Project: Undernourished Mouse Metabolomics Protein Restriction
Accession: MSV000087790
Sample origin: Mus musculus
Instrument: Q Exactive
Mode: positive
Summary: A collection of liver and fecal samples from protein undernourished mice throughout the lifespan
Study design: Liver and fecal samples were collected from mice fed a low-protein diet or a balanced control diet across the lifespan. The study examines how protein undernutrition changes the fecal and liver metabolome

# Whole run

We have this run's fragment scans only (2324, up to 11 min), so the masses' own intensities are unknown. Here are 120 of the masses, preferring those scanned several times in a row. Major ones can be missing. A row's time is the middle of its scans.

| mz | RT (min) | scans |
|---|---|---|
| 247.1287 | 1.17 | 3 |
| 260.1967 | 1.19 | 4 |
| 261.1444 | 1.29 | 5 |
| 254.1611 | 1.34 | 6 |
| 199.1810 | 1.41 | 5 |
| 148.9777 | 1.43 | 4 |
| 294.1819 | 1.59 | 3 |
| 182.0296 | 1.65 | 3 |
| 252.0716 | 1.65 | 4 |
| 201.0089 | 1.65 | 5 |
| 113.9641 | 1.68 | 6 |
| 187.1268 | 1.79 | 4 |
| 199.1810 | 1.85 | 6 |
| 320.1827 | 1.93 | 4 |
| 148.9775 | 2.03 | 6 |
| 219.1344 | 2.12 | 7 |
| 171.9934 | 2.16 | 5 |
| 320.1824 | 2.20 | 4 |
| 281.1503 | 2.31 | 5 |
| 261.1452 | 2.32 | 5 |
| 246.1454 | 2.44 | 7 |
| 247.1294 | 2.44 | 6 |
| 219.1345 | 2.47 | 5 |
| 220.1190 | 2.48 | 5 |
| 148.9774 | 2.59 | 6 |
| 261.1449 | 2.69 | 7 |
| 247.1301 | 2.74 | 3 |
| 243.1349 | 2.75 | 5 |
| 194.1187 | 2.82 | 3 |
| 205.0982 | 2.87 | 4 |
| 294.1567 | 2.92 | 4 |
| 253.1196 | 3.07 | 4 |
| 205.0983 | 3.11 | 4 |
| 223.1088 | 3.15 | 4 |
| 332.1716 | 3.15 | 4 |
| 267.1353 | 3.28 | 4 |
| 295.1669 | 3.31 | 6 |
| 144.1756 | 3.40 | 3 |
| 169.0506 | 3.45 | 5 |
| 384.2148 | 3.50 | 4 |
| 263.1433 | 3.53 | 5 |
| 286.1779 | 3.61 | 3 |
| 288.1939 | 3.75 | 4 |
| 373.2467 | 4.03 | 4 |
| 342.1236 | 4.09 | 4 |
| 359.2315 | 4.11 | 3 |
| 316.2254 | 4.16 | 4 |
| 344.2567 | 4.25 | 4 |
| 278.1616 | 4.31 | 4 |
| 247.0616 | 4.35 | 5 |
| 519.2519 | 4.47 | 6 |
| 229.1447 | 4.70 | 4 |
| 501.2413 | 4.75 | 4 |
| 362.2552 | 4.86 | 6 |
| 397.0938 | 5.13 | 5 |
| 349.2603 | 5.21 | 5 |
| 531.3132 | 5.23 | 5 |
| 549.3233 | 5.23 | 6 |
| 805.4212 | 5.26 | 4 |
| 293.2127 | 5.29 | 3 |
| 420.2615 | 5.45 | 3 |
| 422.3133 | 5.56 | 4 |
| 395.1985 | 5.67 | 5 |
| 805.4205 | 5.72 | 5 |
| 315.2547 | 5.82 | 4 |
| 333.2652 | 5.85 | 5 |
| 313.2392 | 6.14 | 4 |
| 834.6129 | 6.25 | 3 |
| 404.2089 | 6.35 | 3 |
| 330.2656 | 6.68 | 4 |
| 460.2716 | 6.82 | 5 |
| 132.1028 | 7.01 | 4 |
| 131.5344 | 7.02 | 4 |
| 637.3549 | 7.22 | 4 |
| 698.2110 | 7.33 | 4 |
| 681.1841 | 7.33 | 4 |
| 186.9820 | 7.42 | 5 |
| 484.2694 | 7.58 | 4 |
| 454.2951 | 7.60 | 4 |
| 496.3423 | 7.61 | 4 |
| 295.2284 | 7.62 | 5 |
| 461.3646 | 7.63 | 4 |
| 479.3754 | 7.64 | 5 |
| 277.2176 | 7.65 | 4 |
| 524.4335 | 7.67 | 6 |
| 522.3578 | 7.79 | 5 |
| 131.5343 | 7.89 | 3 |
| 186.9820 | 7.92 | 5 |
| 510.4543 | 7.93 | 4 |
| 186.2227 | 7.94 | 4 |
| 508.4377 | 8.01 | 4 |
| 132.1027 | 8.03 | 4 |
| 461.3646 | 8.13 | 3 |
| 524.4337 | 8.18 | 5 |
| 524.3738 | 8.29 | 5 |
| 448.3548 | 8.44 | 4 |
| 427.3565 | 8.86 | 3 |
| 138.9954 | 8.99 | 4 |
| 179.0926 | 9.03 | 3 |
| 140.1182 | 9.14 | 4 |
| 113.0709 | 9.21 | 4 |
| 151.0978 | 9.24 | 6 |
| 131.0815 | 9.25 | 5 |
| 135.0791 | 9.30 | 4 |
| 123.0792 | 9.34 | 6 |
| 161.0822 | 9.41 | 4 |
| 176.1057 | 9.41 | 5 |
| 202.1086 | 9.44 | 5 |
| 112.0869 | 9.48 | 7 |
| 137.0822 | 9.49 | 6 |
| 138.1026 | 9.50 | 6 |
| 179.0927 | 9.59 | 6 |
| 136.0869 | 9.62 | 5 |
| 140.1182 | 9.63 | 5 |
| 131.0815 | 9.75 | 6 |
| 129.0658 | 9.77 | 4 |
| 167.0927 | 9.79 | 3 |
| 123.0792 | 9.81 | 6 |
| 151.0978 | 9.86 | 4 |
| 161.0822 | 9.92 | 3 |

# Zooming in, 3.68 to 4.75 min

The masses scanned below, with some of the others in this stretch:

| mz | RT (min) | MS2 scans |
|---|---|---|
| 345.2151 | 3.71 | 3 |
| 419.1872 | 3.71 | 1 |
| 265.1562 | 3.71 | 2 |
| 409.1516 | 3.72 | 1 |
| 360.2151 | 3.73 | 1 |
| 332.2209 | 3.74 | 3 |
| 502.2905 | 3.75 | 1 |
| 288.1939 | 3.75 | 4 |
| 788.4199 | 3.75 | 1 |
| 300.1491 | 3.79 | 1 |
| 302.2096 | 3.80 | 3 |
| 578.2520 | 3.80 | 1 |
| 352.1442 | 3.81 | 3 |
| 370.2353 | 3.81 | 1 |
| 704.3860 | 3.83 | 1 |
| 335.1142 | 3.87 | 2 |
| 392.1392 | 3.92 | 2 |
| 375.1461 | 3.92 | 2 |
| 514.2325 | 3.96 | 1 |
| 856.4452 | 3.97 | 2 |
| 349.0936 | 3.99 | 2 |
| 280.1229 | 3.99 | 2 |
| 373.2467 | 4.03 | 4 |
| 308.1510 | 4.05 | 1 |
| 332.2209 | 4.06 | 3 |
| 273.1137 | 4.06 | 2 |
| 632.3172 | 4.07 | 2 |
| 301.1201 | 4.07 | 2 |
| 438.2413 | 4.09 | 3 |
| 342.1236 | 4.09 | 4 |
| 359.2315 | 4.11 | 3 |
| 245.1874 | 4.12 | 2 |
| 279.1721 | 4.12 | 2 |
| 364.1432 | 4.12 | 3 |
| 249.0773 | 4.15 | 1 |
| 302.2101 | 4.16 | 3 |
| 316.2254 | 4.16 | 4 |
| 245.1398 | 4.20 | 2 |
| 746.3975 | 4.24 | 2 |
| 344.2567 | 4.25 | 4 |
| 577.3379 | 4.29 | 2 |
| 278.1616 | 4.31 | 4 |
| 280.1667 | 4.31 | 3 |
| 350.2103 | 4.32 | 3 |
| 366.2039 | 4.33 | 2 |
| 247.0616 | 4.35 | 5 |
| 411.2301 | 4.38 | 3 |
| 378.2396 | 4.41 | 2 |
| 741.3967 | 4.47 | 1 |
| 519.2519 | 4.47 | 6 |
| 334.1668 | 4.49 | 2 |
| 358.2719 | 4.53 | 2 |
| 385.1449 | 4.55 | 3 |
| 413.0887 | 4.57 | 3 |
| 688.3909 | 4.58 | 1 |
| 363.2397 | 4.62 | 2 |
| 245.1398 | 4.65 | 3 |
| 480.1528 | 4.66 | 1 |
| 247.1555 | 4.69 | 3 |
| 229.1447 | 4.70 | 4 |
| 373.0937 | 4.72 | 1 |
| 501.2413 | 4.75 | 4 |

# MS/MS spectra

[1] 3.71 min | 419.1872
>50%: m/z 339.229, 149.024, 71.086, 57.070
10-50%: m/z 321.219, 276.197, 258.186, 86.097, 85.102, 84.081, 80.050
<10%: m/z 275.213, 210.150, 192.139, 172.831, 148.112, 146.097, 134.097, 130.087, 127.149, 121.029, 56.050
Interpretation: Precursor loses SO3 to 339.229. Ranked ion formulas (unconfirmed): C18H31N2O7S+, score 0.51. If right, neutral C18H30N2O7S, [M+H]+. Under C18H31N2O7S+: fragments: 339.229 C18H31N2O4+, 321.219 C18H29N2O3+, 276.197 C17H26NO2+, 275.213 C17H27N2O+, 258.186 C17H24NO+, 210.150 C12H20NO2+, 192.139 C12H18NO+, 149.024 C8H5O3+, 148.112 C10H14N+, 146.097 C10H12N+, 134.097 C9H12N+, 130.087 C6H12NO2+, 127.149 C9H19+, 121.029 C7H5O2+, 86.097 C5H12N+, 85.102 C6H13+, 84.081 C5H10N+, 80.050 C5H6N+, 71.086 C5H11+, 57.070 C4H9+, 56.050 C3H6N+. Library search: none.

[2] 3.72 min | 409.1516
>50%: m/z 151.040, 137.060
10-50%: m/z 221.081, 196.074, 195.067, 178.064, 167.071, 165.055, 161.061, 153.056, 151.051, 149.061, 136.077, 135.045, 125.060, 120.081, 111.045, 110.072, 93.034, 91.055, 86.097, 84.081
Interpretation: Low-mass fragments fit 153.056 C8H9O3+, 136.077 C8H10NO+, 125.060 C7H9O2+, 120.081 C8H10N+, 111.045 C6H7O2+, 110.072 C5H8N3+, 93.034 C6H5O+, 91.055 C7H7+, 86.097 C5H12N+, 84.081 C5H10N+. Formula: undetermined. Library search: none.

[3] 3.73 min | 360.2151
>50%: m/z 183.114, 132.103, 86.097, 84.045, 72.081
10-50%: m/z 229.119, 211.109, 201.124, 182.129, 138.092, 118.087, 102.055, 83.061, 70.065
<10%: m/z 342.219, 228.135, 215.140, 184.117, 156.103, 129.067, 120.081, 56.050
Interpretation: Tentatively Glu-Val-Leu, CC(C)CC(NC(=O)C(NC(=O)C(N)CCC(=O)O)C(C)C)C(=O)O or a related isomer (C16H29N3O6, [M+H]+). Estimated probability 0.52. Class: Polypeptides.
Peak assignments: 229.119 C10H17N2O4+ loss of C6H13NO2; 228.135 C10H18N3O3+ loss of C6H12O3; 215.140 C10H19N2O3+ loss of C6H11NO3; 211.109 C10H15N2O3+ loss of C6H15NO3; 201.124 C9H17N2O3+ loss of C7H13NO3; 183.114 C9H15N2O2+ loss of C7H15NO4; 182.129 C9H16N3O+ loss of C7H14O5; 156.103 C8H14NO2+; 138.092 C8H12NO+; 132.103 C6H14NO2+; 129.067 C5H9N2O2+; 120.081 C8H10N+; 118.087 C5H12NO2+; 102.055 C4H8NO2+; 86.097 C5H12N+; 84.045 C4H6NO+; 83.061 C4H7N2+; 72.081 C4H10N+; 70.065 C4H8N+; 56.050 C3H6N+

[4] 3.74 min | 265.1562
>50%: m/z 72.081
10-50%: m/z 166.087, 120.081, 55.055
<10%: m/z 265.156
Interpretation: Likely Valylphenylalanine, CC(C)C(N)C(=O)NC(Cc1ccccc1)C(=O)O or a close isomer (C14H20N2O3, [M+H]+). Estimated probability 0.77.
Peak assignments: 265.156 C14H21N2O3+ precursor; 166.087 C9H12NO2+ loss of C5H9NO; 120.081 C8H10N+ loss of C6H11NO3; 72.081 C4H10N+ loss of C10H11NO3; 55.055 C4H7+

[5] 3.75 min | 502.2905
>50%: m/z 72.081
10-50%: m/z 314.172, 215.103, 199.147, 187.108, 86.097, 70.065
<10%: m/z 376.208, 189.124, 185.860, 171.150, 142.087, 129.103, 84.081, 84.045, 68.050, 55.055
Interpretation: Ion formula probably C22H40N5O8+. This ion alone may not settle the call. Estimated probability 0.80.
Peak assignments: 376.208 C16H30N3O7+ loss of C6H10N2O; 314.172 C14H24N3O5+ loss of C8H16N2O3; 215.103 C9H15N2O4+; 189.124 C8H17N2O3+; 187.108 C8H15N2O3+; 171.150 C9H19N2O+; 142.087 C7H12NO2+; 129.103 C6H13N2O+; 86.097 C5H12N+; 84.081 C5H10N+; 84.045 C4H6NO+; 72.081 C4H10N+; 70.065 C4H8N+; 68.050 C4H6N+; 55.055 C4H7+

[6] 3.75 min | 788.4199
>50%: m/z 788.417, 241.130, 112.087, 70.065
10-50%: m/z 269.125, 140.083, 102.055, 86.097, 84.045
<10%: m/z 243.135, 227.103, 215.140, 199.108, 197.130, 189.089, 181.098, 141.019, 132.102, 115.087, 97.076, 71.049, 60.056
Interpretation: Likely formula C33H57N9O13 ([M+H]+, ion C33H58N9O13+). Estimated probability 0.80. Class: Polypeptides.
Peak assignments: 788.417 C33H58N9O13+ precursor; 227.103 C10H15N2O4+; 215.140 C10H19N2O3+; 199.108 C9H15N2O3+; 197.130 C10H17N2O2+; 181.098 C9H13N2O2+; 141.019 C6H5O4+; 140.083 C6H10N3O+; 132.102 C6H14NO2+; 115.087 C5H11N2O+; 112.087 C5H10N3+; 102.055 C4H8NO2+; 97.076 C5H9N2+; 86.097 C5H12N+; 84.045 C4H6NO+; 71.049 C4H7O+; 70.065 C4H8N+

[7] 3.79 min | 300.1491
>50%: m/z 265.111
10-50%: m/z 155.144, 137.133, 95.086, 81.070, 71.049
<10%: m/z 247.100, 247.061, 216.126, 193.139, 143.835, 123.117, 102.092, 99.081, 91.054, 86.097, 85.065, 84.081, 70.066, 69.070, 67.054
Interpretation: Ion formula probably C11H26NO6S+. A better scan would help confirm this. Estimated probability 0.72.
Peak assignments: 265.111 C11H21O5S+ loss of H2O + NH3; 247.100 C11H19O4S+ loss of 2 H2O + NH3; 155.144 C10H19O+; 137.133 C10H17+; 123.117 C9H15+; 95.086 C7H11+; 81.070 C6H9+; 71.049 C4H7O+; 67.054 C5H7+

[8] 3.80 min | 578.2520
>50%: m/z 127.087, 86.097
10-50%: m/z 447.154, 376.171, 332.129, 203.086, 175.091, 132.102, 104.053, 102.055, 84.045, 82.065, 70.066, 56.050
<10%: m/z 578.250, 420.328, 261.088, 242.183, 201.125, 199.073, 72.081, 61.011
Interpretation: Likely formula C23H39N5O10S ([M+H]+, ion C23H40N5O10S+). Estimated probability 0.96.
Ranked candidates for C23H39N5O10S [M+H]+: CCC(C)C(NC(=O)C(CC(=O)O)NC(=O)C(CCC(=O)O)NC(=O)C(CCSC)NC(=O)C(C)N)C(=O)O (in silico) (0.10); something else (0.90)
Peak assignments: 578.250 C23H40N5O10S+ precursor; 332.129 C13H22N3O5S+; 199.073 C8H11N2O4+; 175.091 C7H15N2OS+; 132.102 C6H14NO2+; 127.087 C6H11N2O+; 104.053 C4H10NS+; 102.055 C4H8NO2+; 86.097 C5H12N+; 84.045 C4H6NO+; 82.065 C5H8N+; 72.081 C4H10N+; 70.066 C4H8N+; 61.011 C2H5S+; 56.050 C3H6N+

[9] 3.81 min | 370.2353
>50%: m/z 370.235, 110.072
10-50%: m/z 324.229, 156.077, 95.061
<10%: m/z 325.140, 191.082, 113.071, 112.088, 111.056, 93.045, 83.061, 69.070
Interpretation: Ion formula probably C18H32N3O5+. Estimated probability 0.84.
Peak assignments: 370.235 C18H32N3O5+ precursor; 324.229 C17H30N3O3+ loss of CH2O2; 191.082 C10H11N2O2+; 156.077 C6H10N3O2+; 111.056 C5H7N2O+; 110.072 C5H8N3+; 95.061 C5H7N2+; 93.045 C5H5N2+; 83.061 C4H7N2+

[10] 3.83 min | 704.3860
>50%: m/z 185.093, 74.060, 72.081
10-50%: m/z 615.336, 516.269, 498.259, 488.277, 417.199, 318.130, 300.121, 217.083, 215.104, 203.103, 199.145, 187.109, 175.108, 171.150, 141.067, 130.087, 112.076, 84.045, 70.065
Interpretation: Ion formula probably C30H54N7O12+. This ion alone may not settle the call. Estimated probability 0.50.
Peak assignments: 615.336 C27H47N6O10+ loss of C3H7NO2; 516.269 C22H38N5O9+ loss of C8H16N2O3; 203.103 C8H15N2O4+; 199.145 C10H19N2O2+; 187.109 C8H15N2O3+; 185.093 C8H13N2O3+; 175.108 C7H15N2O3+; 171.150 C9H19N2O+; 141.067 C6H9N2O2+; 130.087 C6H12NO2+; 112.076 C6H10NO+; 84.045 C4H6NO+; 74.060 C3H8NO+; 72.081 C4H10N+; 70.065 C4H8N+

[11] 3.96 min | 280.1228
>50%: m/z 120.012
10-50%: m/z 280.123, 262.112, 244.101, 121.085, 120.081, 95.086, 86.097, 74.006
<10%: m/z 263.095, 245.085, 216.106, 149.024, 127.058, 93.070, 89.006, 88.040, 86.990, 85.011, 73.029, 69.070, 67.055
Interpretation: Likely formula C11H21NO5S ([M+H]+, ion C11H22NO5S+). Estimated probability 0.95.
Ranked candidates for C11H21NO5S [M+H]+: CCCCCC(O)C(SCC(N)C(=O)O)C(=O)O (in silico) (0.15); something else (0.85)
Peak assignments: 280.123 C11H22NO5S+ precursor; 263.095 C11H19O5S+ loss of NH3; 262.112 C11H20NO4S+ loss of H2O; 245.085 C11H17O4S+ loss of H2O + NH3; 244.101 C11H18NO3S+ loss of 2 H2O; 216.106 C10H18NO2S+ loss of CH2O2 + H2O; 149.024 C8H5O3+; 127.058 C7H11S+ loss of C4H11NO5; 120.081 C8H10N+; 120.012 C3H6NO2S+ loss of C8H16O3; 95.086 C7H11+ loss of C4H11NO5S; 93.070 C7H9+; 89.006 C3H5OS+ loss of C8H17NO4; 88.040 C3H6NO2+ loss of C8H16O3S; 86.990 C3H3OS+ loss of C8H19NO4; 86.097 C5H12N+ loss of C6H10O5S; 85.011 C4H5S+ loss of C7H17NO5; 74.006 C2H4NS+; 73.029 C3H5O2+; 69.070 C5H9+; 67.055 C5H7+

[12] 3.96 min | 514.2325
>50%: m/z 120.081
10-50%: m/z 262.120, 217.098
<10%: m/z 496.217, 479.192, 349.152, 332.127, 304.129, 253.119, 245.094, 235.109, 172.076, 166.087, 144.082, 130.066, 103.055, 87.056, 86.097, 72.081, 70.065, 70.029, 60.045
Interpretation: Likely formula C25H31N5O7 ([M+H]+, ion C25H32N5O7+). Estimated probability 0.99.
Ranked candidates for C25H31N5O7 [M+H]+: NC(=O)CC(NC(=O)C(N)Cc1ccccc1)C(=O)NC(CO)C(=O)NC(Cc1ccccc1)C(=O)O (in silico) (0.23); something else (0.77)
Peak assignments: 479.192 C25H27N4O6+ loss of H2O + NH3; 349.152 C16H21N4O5+ loss of C9H11NO2; 262.120 C13H16N3O3+; 253.119 C12H17N2O4+; 245.094 C13H13N2O3+; 235.109 C12H15N2O3+; 217.098 C12H13N2O2+; 172.076 C11H10NO+; 166.087 C9H12NO2+; 120.081 C8H10N+; 103.055 C8H7+; 87.056 C3H7N2O+; 72.081 C4H10N+; 70.065 C4H8N+; 60.045 C2H6NO+

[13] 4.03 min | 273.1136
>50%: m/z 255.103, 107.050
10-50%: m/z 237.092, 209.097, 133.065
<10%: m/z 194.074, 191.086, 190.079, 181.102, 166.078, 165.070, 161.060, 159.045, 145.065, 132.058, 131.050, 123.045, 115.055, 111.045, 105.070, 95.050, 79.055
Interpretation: Ion formula C16H17O4+; adduct and structure open. Estimated probability 1.00.
Peak assignments: 255.103 C16H15O3+ loss of H2O; 237.092 C16H13O2+ loss of 2 H2O; 209.097 C15H13O+ loss of CH2O2 + H2O; 191.086 C15H11+; 181.102 C14H13+ loss of C2H4O4; 165.070 C13H9+ loss of C3H8O4; 159.045 C10H7O2+ loss of C6H10O2; 145.065 C10H9O+ loss of C6H8O3; 133.065 C9H9O+ loss of C7H8O3; 131.050 C9H7O+ loss of C7H10O3; 123.045 C7H7O2+ loss of C9H10O2; 115.055 C9H7+ loss of C7H10O4; 111.045 C6H7O2+ loss of C10H10O2; 107.050 C7H7O+ loss of C9H10O3; 105.070 C8H9+ loss of C8H8O4; 95.050 C6H7O+ loss of C10H10O3; 79.055 C6H7+ loss of C10H10O4

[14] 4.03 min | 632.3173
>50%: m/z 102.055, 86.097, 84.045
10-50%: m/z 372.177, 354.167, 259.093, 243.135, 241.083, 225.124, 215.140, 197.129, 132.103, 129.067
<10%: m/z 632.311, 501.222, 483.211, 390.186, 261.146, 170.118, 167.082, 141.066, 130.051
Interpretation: Likely formula C27H45N5O12 ([M+H]+, ion C27H46N5O12+). Estimated probability 0.96.
Peak assignments: 632.311 C27H46N5O12+ precursor; 501.222 C21H33N4O10+ loss of C6H13NO2; 483.211 C21H31N4O9+ loss of C6H15NO3; 372.177 C16H26N3O7+; 354.167 C16H24N3O6+; 261.146 C11H21N2O5+; 259.093 C10H15N2O6+; 243.135 C11H19N2O4+; 241.083 C10H13N2O5+; 225.124 C11H17N2O3+; 215.140 C10H19N2O3+; 197.129 C10H17N2O2+; 170.118 C9H16NO2+; 167.082 C8H11N2O2+; 141.066 C6H9N2O2+; 132.103 C6H14NO2+; 130.051 C5H8NO3+; 129.067 C5H9N2O2+; 102.055 C4H8NO2+; 86.097 C5H12N+; 84.045 C4H6NO+

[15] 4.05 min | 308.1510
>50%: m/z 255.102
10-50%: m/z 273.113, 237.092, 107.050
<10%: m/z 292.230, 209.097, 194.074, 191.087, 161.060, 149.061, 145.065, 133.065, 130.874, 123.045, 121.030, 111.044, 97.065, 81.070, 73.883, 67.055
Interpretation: Likely formula C16H18O5 ([M+NH4]+, ion C16H22NO5+). Estimated probability 0.88.
Peak assignments: 273.113 C16H17O4+ loss of H2O + NH3; 255.102 C16H15O3+ loss of 2 H2O + NH3; 237.092 C16H13O2+; 209.097 C15H13O+; 191.087 C15H11+; 145.065 C10H9O+ loss of C6H13NO4; 133.065 C9H9O+ loss of C7H13NO4; 107.050 C7H7O+; 81.070 C6H9+

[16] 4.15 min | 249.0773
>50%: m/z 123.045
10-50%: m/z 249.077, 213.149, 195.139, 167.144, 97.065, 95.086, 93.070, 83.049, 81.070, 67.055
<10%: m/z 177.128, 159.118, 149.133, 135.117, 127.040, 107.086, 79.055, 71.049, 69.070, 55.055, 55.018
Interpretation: Likely formula C13H12O5 ([M+H]+, ion C13H13O5+). Estimated probability 0.95.
Ranked candidates for C13H12O5 [M+H]+: 6-[2-(3,4-dihydroxyphenyl)ethyl]-4-hydroxypyran-2-one, O=c1cc(O)cc(CCc2ccc(O)c(O)c2)o1 (in silico) (0.16); something else (0.84)
Peak assignments: 249.077 C13H13O5+ precursor; 127.040 C6H7O3+ loss of C7H6O2; 123.045 C7H7O2+ loss of C6H6O3; 97.065 C6H9O+ loss of C7H4O4; 93.070 C7H9+ loss of C6H4O5; 83.049 C5H7O+ loss of C8H6O4; 81.070 C6H9+ loss of C7H4O5; 79.055 C6H7+ loss of C7H6O5; 71.049 C4H7O+ loss of C9H6O4; 69.070 C5H9+ loss of C8H4O5; 67.055 C5H7+ loss of C8H6O5; 55.055 C4H7+ loss of C9H6O5; 55.018 C3H3O+ loss of C10H10O4

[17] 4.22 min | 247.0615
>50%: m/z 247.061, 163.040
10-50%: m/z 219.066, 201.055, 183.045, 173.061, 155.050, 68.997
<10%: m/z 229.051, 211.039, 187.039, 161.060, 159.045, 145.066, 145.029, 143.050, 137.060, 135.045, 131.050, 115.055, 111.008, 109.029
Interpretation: Tentative: hispidin (C13H10O5, [M+H]+), O=c1cc(O)cc(C=Cc2ccc(O)c(O)c2)o1, or a close isomer.
Peak assignments: 247.061 C13H11O5+ precursor; 229.051 C13H9O4+ loss of H2O; 219.066 C12H11O4+ loss of CO; 211.039 C13H7O3+ loss of 2 H2O; 201.055 C12H9O3+ loss of CH2O2; 187.039 C11H7O3+ loss of C2H4O2; 183.045 C12H7O2+ loss of CH2O2 + H2O; 173.061 C11H9O2+ loss of C2H2O3; 163.040 C9H7O3+ loss of C4H4O2; 161.060 C10H9O2+ loss of C3H2O3; 159.045 C10H7O2+ loss of C3H4O3; 155.050 C11H7O+ loss of C2H4O4; 145.066 C10H9O+ loss of C3H2O4; 145.029 C9H5O2+ loss of C4H6O3; 143.050 C10H7O+ loss of C3H4O4; 135.045 C8H7O2+ loss of C5H4O3; 131.050 C9H7O+ loss of C4H4O4; 115.055 C9H7+ loss of C4H4O5; 111.008 C5H3O3+ loss of C8H8O2; 109.029 C6H5O2+ loss of C7H6O3; 68.997 C3HO2+ loss of C10H10O3

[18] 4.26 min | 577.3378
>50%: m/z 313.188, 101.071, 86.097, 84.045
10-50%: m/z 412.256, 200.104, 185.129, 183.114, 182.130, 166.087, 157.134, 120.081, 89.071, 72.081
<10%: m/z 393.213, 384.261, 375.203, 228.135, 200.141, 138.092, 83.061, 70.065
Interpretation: Likely formula C28H44N6O7 ([M+H]+, ion C28H45N6O7+). Estimated probability 0.99. Class: Carboxylic acids and derivatives.
Ranked candidates for C28H44N6O7 [M+H]+: CCC(C)C(N)C(=O)NC(C)C(=O)NC(CCC(N)=O)C(=O)NC(C(=O)NC(Cc1ccccc1)C(=O)O)C(C)C (in silico) (0.20); something else (0.80)
Peak assignments: 412.256 C19H34N5O5+ loss of C9H11NO2; 393.213 C19H29N4O5+ loss of C9H16N2O2; 384.261 C18H34N5O4+ loss of C10H11NO3; 375.203 C19H27N4O4+; 313.188 C14H25N4O4+; 228.135 C10H18N3O3+; 200.141 C9H18N3O2+; 200.104 C8H14N3O3+; 185.129 C9H17N2O2+; 183.114 C9H15N2O2+; 182.130 C9H16N3O+; 166.087 C9H12NO2+; 157.134 C8H17N2O+; 138.092 C8H12NO+; 120.081 C8H10N+; 101.071 C4H9N2O+; 89.071 C3H9N2O+; 86.097 C5H12N+; 84.045 C4H6NO+; 83.061 C4H7N2+; 72.081 C4H10N+; 70.065 C4H8N+

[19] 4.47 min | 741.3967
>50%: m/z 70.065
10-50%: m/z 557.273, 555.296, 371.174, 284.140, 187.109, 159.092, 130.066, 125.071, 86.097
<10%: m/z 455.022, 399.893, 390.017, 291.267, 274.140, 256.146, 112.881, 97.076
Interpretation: Likely formula C36H52N8O9 ([M+H]+, ion C36H53N8O9+). Estimated probability 0.95. Class: Polypeptides.
Peak assignments: 284.140 C16H18N3O2+; 274.140 C11H20N3O5+; 256.146 C15H18N3O+; 187.109 C8H15N2O3+; 159.092 C10H11N2+; 130.066 C9H8N+; 125.071 C6H9N2O+; 97.076 C5H9N2+; 86.097 C5H12N+; 70.065 C4H8N+

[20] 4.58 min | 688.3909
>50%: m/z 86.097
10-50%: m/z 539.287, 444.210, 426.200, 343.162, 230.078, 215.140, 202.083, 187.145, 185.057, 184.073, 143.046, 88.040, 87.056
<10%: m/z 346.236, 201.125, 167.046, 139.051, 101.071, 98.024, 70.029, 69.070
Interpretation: Likely formula C30H53N7O11 ([M+H]+, ion C30H54N7O11+). Estimated probability 0.95.
Peak assignments: 444.210 C18H30N5O8+; 230.078 C8H12N3O5+; 215.140 C10H19N2O3+; 202.083 C7H12N3O4+; 201.125 C9H17N2O3+; 187.145 C9H19N2O2+; 185.057 C7H9N2O4+; 167.046 C7H7N2O3+; 143.046 C5H7N2O3+; 139.051 C6H7N2O2+; 101.071 C4H9N2O+; 98.024 C4H4NO2+; 88.040 C3H6NO2+; 87.056 C3H7N2O+; 86.097 C5H12N+; 70.029 C3H4NO+; 69.070 C5H9+

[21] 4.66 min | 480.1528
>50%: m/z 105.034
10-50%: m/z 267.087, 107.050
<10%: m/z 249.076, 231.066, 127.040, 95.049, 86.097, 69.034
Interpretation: Ion formula probably C22H26NO11+. Estimated probability 0.75.
Peak assignments: 267.087 C13H15O6+; 249.076 C13H13O5+; 127.040 C6H7O3+; 107.050 C7H7O+; 105.034 C7H5O+; 69.034 C4H5O+

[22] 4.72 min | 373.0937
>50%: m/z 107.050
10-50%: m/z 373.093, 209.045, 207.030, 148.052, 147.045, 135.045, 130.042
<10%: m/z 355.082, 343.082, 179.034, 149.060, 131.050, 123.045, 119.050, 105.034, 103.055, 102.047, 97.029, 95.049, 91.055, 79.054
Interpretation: Likely formula C19H16O8 ([M+H]+, ion C19H17O8+). Estimated probability 0.95.
Ranked candidates for C19H16O8 [M+H]+: COc1c2c(cc3ccc(=O)oc13)OC(c1ccc(O)c(O)c1)C(CO)O2 (0.14); COc1cc2ccc(=O)oc2c2c1OC(c1ccc(O)c(O)c1)C(CO)O2 (in silico) (0.07); COc1cc2ccc(=O)oc2c2c1OC(CO)C(c1ccc(O)c(O)c1)O2 (in silico) (0.04); something else (0.75)
Peak assignments: 373.093 C19H17O8+ precursor; 209.045 C10H9O5+ loss of C9H8O3; 207.030 C10H7O5+ loss of C9H10O3; 179.034 C9H7O4+ loss of C10H10O4; 149.060 C9H9O2+; 148.052 C9H8O2+•; 147.045 C9H7O2+; 135.045 C8H7O2+; 131.050 C9H7O+; 130.042 C9H6O+•; 123.045 C7H7O2+; 107.050 C7H7O+; 105.034 C7H5O+; 97.029 C5H5O2+; 95.049 C6H7O+; 91.055 C7H7+; 79.054 C6H7+

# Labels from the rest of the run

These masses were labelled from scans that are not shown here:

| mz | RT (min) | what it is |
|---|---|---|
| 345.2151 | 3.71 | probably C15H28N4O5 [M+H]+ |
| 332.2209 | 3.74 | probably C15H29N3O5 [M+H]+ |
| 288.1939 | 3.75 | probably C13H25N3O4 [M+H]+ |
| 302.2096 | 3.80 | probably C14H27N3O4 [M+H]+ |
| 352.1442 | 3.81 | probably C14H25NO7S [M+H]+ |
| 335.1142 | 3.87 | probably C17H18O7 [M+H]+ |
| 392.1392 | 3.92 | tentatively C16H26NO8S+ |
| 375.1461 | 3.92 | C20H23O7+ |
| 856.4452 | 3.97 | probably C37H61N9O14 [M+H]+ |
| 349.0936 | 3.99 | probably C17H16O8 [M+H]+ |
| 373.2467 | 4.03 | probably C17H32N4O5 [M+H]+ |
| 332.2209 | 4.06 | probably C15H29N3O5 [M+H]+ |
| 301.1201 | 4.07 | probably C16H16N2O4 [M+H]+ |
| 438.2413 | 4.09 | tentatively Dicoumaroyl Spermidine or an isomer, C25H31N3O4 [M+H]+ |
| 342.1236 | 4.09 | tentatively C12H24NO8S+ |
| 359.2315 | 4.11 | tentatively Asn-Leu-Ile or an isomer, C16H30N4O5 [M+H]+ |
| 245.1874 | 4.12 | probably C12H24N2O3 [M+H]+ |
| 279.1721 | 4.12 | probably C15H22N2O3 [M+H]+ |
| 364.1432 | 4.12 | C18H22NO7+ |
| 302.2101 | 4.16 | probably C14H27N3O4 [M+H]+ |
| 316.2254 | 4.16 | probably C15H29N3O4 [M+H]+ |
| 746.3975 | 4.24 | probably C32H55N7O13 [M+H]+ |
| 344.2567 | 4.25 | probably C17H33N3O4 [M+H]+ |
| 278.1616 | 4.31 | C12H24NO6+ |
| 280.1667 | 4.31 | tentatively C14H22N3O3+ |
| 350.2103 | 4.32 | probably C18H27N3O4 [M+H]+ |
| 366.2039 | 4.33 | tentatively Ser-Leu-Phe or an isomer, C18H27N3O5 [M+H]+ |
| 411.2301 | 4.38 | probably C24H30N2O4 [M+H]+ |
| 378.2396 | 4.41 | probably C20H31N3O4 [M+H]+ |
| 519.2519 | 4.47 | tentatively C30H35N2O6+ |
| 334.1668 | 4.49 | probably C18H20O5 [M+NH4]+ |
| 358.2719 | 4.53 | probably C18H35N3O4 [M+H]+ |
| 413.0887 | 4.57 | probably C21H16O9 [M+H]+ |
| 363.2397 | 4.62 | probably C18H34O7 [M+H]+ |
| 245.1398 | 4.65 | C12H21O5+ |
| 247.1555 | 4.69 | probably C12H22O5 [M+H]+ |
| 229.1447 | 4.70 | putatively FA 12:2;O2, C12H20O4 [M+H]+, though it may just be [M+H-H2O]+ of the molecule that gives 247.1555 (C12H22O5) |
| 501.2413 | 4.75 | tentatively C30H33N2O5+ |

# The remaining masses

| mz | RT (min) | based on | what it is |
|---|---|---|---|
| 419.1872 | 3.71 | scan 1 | no label |
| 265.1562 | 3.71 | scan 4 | likely Valylphenylalanine or an isomer, C14H20N2O3 [M+H]+ |
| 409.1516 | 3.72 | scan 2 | no label |
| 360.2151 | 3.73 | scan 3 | tentatively Glu-Val-Leu or an isomer, C16H29N3O6 [M+H]+ |
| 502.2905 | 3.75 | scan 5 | tentatively C22H40N5O8+ |
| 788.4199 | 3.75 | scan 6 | probably C33H57N9O13 [M+H]+ |
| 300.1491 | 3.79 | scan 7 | tentatively C11H26NO6S+ |
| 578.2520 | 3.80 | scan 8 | probably C23H39N5O10S [M+H]+ |
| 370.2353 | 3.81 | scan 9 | tentatively C18H32N3O5+ |
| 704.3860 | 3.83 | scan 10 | tentatively C30H54N7O12+ |
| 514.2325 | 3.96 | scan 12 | probably C25H31N5O7 [M+H]+ |
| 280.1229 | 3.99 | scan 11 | probably C11H21NO5S [M+H]+ |
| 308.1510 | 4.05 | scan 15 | probably C16H18O5 [M+NH4]+ |
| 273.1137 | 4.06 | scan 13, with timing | probably [M+H-H2O]+ of the molecule that gives 308.1510 (C16H18O5) |
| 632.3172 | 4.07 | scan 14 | probably C27H45N5O12 [M+H]+ |
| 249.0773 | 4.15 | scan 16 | probably C13H12O5 [M+H]+ |
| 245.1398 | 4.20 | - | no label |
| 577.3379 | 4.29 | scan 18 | probably C28H44N6O7 [M+H]+ |
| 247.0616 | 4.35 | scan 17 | tentatively hispidin or an isomer, C13H10O5 [M+H]+ |
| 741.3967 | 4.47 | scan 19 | probably C36H52N8O9 [M+H]+ |
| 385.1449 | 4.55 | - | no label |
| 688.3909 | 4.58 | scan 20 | probably C30H53N7O11 [M+H]+ |
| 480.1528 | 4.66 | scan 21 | tentatively C22H26NO11+ |
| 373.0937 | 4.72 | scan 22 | probably C19H16O8 [M+H]+ |

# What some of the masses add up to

- At 4.05 min, 2 masses probably come from one molecule, C16H18O5: 308.1510 [M+NH4]+ and 273.1137 [M+H-H2O]+.